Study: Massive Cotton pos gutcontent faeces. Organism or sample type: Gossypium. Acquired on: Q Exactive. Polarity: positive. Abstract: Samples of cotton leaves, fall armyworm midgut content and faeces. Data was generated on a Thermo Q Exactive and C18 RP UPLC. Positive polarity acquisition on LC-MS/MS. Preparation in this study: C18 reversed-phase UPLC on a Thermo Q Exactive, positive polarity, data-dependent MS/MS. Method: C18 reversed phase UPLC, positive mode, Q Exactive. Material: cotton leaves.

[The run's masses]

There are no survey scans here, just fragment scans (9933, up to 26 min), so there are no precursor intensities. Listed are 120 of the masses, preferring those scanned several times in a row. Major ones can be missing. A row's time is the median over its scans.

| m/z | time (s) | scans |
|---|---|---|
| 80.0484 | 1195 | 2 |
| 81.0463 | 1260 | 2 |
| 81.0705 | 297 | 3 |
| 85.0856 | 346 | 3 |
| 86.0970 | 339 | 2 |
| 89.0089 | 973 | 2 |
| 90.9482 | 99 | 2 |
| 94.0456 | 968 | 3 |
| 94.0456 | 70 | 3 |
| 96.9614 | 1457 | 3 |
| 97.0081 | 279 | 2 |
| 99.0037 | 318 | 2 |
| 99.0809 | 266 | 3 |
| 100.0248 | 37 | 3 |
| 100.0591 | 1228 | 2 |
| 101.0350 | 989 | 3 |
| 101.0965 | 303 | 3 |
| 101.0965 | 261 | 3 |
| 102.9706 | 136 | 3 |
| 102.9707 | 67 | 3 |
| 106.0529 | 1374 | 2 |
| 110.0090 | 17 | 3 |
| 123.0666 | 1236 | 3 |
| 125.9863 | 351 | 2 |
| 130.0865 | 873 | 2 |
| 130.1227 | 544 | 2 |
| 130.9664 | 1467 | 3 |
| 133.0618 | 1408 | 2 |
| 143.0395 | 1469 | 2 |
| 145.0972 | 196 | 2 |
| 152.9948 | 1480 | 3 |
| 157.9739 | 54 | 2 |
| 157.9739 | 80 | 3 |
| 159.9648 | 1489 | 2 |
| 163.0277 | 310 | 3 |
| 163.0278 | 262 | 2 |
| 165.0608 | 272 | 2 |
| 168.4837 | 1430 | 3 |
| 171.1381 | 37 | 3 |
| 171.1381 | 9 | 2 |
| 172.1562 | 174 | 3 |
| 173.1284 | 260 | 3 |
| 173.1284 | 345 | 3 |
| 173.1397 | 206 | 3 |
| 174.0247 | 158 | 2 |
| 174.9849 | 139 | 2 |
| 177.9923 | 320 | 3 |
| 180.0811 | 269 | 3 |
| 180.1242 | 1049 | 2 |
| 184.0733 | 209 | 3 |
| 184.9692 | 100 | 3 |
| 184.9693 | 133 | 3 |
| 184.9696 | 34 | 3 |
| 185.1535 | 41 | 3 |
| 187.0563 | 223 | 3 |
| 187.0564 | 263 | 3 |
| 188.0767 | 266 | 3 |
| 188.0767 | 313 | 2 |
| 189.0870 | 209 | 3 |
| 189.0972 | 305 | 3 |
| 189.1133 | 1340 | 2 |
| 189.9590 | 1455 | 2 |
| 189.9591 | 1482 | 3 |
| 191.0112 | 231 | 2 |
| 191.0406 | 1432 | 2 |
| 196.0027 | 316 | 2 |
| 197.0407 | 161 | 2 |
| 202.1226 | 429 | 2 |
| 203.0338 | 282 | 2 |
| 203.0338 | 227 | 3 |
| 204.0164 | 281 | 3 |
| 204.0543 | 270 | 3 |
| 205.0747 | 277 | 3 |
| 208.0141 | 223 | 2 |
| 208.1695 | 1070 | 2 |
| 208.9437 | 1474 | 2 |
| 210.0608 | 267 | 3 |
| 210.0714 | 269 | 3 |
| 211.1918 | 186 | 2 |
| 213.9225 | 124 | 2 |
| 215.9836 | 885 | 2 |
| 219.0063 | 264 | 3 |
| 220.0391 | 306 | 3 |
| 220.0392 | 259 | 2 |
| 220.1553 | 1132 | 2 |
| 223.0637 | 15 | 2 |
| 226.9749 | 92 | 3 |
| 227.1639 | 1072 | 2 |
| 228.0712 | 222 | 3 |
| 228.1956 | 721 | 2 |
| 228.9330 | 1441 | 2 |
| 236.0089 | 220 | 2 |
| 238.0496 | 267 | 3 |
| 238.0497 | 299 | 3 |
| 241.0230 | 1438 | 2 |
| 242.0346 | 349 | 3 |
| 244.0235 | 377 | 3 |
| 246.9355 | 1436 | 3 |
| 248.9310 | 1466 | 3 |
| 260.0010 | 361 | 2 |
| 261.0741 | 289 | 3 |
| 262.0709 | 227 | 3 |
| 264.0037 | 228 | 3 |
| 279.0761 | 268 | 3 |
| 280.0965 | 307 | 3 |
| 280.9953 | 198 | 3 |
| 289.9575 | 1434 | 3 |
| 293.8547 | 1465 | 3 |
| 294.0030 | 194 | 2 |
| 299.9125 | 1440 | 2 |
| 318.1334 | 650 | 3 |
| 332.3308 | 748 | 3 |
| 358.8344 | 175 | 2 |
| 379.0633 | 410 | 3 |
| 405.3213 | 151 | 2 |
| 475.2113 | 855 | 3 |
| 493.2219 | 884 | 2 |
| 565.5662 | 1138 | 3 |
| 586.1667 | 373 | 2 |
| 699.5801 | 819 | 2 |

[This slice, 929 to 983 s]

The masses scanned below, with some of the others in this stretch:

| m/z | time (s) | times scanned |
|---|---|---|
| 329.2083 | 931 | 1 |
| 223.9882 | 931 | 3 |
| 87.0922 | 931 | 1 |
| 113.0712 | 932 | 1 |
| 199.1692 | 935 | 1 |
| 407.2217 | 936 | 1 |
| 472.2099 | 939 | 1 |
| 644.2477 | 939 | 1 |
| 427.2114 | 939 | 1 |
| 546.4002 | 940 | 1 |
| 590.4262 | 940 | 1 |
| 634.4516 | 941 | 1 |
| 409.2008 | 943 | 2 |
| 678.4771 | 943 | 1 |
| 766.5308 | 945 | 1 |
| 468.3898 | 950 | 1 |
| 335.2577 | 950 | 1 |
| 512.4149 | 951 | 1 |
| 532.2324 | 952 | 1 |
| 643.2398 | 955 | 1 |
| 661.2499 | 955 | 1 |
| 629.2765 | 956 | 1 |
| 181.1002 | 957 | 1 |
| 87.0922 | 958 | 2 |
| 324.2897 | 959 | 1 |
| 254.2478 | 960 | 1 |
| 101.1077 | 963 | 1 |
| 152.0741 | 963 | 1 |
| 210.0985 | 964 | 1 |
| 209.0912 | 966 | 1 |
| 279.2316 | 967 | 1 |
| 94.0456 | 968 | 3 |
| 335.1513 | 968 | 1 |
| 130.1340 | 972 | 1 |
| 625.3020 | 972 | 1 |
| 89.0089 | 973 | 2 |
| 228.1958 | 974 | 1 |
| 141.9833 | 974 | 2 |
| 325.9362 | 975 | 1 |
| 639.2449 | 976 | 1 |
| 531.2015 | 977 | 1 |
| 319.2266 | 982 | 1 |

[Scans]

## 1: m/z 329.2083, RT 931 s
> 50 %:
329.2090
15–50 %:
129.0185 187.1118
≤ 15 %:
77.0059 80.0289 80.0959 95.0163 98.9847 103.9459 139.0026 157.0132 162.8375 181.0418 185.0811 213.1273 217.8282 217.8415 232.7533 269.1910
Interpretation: Composition C19H30NaO3+; not identified further. This ion alone may not settle the call.

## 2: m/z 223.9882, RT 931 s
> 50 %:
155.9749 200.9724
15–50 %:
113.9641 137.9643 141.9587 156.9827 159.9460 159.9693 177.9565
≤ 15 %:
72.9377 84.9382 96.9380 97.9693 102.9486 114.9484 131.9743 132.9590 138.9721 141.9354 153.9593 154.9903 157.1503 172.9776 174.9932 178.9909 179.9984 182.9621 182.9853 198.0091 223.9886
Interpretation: Reads as inorganic or metal-containing ion.

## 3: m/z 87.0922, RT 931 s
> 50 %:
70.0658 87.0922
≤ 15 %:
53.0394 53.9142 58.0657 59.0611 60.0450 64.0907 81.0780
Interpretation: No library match. Formula: undetermined. Precursor loses NH3 to 70.0658. Fragments with one fitting formula: 70.0658 C4H8N+, 59.0611 C2H7N2+.

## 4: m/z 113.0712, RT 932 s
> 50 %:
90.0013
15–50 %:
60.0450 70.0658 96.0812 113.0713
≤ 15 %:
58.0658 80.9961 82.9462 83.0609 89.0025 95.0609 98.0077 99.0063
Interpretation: Composition C5H9N2O+; not identified further. A better scan would help confirm this.

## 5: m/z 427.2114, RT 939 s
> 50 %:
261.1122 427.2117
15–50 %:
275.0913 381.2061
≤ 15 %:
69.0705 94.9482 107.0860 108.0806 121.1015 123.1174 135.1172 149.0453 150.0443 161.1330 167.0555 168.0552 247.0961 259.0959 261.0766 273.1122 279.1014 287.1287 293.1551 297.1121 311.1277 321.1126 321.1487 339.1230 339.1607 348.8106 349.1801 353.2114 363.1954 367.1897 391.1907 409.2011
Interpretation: Ion C25H31O6+, likely [M+H]+ of C25H30O6; structure open.
Peak formulas, by exact mass:
- 107.0860: C8H11+
- 121.1015: C9H13+
- 123.1174: C9H15+
- 149.0453: C5H9O5+
- 167.0555: C5H11O6+
- 261.0766: C14H13O5+
- 261.1122: C15H17O4+
- 273.1122: C16H17O4+
- 321.1487: C21H21O3+
- 339.1230: C20H19O5+ (C5H12O lost)
- 339.1607: C21H23O4+ (C4H8O2 lost)
- 349.1801: C23H25O3+ (C2H6O3 lost)
- 381.2061: C24H29O4+ (CH2O2 lost)
- 391.1907: C25H27O4+ (2 H2O lost)
- 409.2011: C25H29O5+ (H2O lost)
- 427.2117: C25H31O6+ (precursor)

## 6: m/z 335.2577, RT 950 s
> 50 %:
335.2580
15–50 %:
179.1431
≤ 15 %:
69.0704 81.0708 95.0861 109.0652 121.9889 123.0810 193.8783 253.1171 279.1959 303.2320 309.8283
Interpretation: Composition C21H35O3+; not identified further.
Peak formulas, by exact mass:
- 69.0704: C5H9+
- 81.0708: C6H9+
- 95.0861: C7H11+
- 109.0652: C7H9O+
- 123.0810: C8H11O+
- 179.1431: C12H19O+
- 279.1959: C17H27O3+ (C4H8 lost)
- 303.2320: C20H31O2+ (CH4O lost)
- 335.2580: C21H35O3+ (precursor)

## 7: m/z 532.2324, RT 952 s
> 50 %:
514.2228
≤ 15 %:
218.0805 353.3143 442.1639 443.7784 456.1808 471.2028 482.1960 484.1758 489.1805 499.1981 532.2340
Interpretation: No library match. Formula candidates: C24H39NO10P+, score 0.50; C26H39KNO8+, score 0.26; C29H35NNaO7+, score 0.23. Precursor loses H2O to 514.2228.

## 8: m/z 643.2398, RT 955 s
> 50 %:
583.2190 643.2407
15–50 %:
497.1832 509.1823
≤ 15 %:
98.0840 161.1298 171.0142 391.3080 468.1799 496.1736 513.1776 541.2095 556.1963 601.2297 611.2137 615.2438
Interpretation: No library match. Formula candidates: C33H39O13+, score 0.36; C34H35N4O9+, score 0.08. Precursor loses C6H10O4 to 497.1832.

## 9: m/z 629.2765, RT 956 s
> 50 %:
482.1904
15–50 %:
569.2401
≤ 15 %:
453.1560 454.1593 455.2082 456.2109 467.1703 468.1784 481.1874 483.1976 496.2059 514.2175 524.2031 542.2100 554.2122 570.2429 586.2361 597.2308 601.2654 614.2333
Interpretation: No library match. Formula candidates: C33H40F3N4O3S+, score 0.10.

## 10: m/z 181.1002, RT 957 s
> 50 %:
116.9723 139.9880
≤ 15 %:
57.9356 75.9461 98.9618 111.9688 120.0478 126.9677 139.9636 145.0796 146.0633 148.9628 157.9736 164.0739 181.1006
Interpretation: Ion formula probably C6H17N2O2S+. The call may need more than this one scan. Much of the strong signal is not assigned to this ion.

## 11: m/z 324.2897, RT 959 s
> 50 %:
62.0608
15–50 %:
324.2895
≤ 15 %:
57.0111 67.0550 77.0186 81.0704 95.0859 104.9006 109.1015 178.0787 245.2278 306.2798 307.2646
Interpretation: Lipid NAE 18:2 (C20H37NO2, [M+H]+); chains and positions are not fixed.
Peak formulas, by exact mass:
- 62.0608: C2H8NO+
- 67.0550: C5H7+
- 81.0704: C6H9+
- 95.0859: C7H11+
- 109.1015: C8H13+
- 245.2278: C18H29+
- 306.2798: C20H36NO+ (H2O lost)
- 307.2646: C20H35O2+ (NH3 lost)
- 324.2895: C20H38NO2+ (precursor)

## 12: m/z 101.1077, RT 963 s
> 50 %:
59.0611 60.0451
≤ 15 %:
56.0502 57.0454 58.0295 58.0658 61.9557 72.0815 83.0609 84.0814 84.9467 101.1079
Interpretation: Ion C5H13N2+, likely [M+H]+ of C5H12N2; structure open.
Peak formulas, by exact mass:
- 56.0502: C3H6N+ (C2H7N lost)
- 59.0611: C2H7N2+ (C3H6 lost)
- 101.1079: C5H13N2+ (precursor)

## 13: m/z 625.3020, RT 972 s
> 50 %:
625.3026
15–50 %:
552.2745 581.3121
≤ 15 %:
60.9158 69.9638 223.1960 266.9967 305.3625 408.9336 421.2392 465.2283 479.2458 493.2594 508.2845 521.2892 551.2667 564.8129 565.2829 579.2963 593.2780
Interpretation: Ion C36H41N4O6+, likely [M+H]+ of C36H40N4O6; structure open. Likely class: Tetrapyrroles and derivatives.
Possible structures for C36H40N4O6 [M+H]+ (probability):
- C=Cc1c(C)c2cc3nc(c(CC(=O)OC)c4nc(cc5[nH]c(cc1[nH]2)c(C)c5CC)C(C)=C4C(=O)O)C(CCC(=O)OC)C3C: 0.22
- not listed: 0.78
Peak formulas, by exact mass:
- 465.2283: C28H33O6+
- 479.2458: C30H31N4O2+
- 493.2594: C30H37O6+
- 551.2667: C33H35N4O4+ (C3H6O2 lost)
- 552.2745: C33H36N4O4+•
- 565.2829: C34H37N4O4+ (C2H4O2 lost)
- 593.2780: C35H37N4O5+ (CH4O lost)
- 625.3026: C36H41N4O6+ (precursor)

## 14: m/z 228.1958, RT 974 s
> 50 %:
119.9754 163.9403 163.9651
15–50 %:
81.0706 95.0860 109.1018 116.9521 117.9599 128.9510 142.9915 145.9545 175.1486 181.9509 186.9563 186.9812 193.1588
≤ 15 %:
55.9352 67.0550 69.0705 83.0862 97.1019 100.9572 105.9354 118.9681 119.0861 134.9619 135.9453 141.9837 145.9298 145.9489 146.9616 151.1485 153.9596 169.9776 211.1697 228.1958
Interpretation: Composition C13H26NO2+; not identified further. A better scan would help confirm this. Much of the strong signal is not assigned to this ion.

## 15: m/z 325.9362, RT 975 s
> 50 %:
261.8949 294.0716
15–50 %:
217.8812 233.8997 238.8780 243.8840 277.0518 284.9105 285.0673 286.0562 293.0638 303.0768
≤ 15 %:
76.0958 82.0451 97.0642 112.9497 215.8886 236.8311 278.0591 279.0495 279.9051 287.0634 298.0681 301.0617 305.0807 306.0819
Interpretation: Reads as inorganic or metal-containing ion. A better scan would help confirm this.

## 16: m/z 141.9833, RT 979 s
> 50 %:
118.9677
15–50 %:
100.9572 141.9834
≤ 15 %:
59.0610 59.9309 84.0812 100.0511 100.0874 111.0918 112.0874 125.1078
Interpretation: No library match. Formula: undetermined.

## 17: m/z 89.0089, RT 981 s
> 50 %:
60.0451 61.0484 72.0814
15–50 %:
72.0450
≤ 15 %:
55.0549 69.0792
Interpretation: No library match. Formula: undetermined.

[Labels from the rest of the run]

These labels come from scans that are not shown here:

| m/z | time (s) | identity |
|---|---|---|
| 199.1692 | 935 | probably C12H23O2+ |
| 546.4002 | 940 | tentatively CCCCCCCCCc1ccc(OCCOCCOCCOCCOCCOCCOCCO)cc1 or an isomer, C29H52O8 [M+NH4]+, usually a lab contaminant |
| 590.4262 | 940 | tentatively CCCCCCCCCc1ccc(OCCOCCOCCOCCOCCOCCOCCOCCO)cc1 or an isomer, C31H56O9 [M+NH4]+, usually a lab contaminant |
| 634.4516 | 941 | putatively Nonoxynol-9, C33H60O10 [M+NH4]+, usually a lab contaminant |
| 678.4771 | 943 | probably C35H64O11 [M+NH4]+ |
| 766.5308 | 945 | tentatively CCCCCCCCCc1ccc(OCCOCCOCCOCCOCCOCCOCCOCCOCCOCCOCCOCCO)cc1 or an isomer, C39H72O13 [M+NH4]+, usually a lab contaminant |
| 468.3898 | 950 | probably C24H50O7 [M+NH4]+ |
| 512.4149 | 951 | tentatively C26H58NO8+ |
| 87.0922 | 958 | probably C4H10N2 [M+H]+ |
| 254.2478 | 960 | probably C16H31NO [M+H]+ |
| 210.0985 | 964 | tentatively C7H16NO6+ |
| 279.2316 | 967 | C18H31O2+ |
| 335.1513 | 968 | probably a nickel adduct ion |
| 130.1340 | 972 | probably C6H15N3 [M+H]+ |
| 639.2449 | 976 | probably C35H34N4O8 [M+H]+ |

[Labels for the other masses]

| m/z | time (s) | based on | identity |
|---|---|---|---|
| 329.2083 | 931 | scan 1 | probably C19H30NaO3+ |
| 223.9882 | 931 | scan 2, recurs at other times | probably an inorganic or metal-containing ion (perhaps background, or a peak's tail) |
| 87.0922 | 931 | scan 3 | not assigned |
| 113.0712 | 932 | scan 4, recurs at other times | probably C5H9N2O+ (perhaps background, or a peak's tail) |
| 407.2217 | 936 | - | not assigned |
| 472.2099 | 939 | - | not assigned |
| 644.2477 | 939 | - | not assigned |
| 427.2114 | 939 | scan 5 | probably C25H30O6 [M+H]+ |
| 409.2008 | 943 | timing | probably [M+H-H2O]+ of the molecule that gives 427.2114 (C25H30O6) |
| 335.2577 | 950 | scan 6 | C21H35O3+ |
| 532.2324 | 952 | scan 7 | not assigned |
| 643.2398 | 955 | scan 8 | not assigned |
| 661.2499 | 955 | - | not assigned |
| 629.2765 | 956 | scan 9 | not assigned |
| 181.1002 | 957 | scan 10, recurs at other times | tentatively C6H17N2O2S+ (the spectrum may be mixed) (perhaps background, or a peak's tail) |
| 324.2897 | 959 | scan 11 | NAE 18:2, C20H37NO2 [M+H]+ |
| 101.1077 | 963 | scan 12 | probably C5H12N2 [M+H]+ |
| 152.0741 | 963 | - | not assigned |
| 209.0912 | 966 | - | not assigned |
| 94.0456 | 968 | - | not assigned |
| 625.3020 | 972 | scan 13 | probably C36H40N4O6 [M+H]+ |
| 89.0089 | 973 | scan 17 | not assigned |
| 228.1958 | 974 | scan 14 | probably C13H26NO2+ (the spectrum may be mixed) |
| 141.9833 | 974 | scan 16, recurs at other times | not assigned (perhaps background, or a peak's tail) |
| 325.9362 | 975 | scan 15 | probably an inorganic or metal-containing ion |
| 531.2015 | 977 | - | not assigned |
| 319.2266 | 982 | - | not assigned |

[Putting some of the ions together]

- At 939 s, 2 masses probably come from one molecule, C25H30O6: 427.2114 [M+H]+ and 409.2008 [M+H-H2O]+.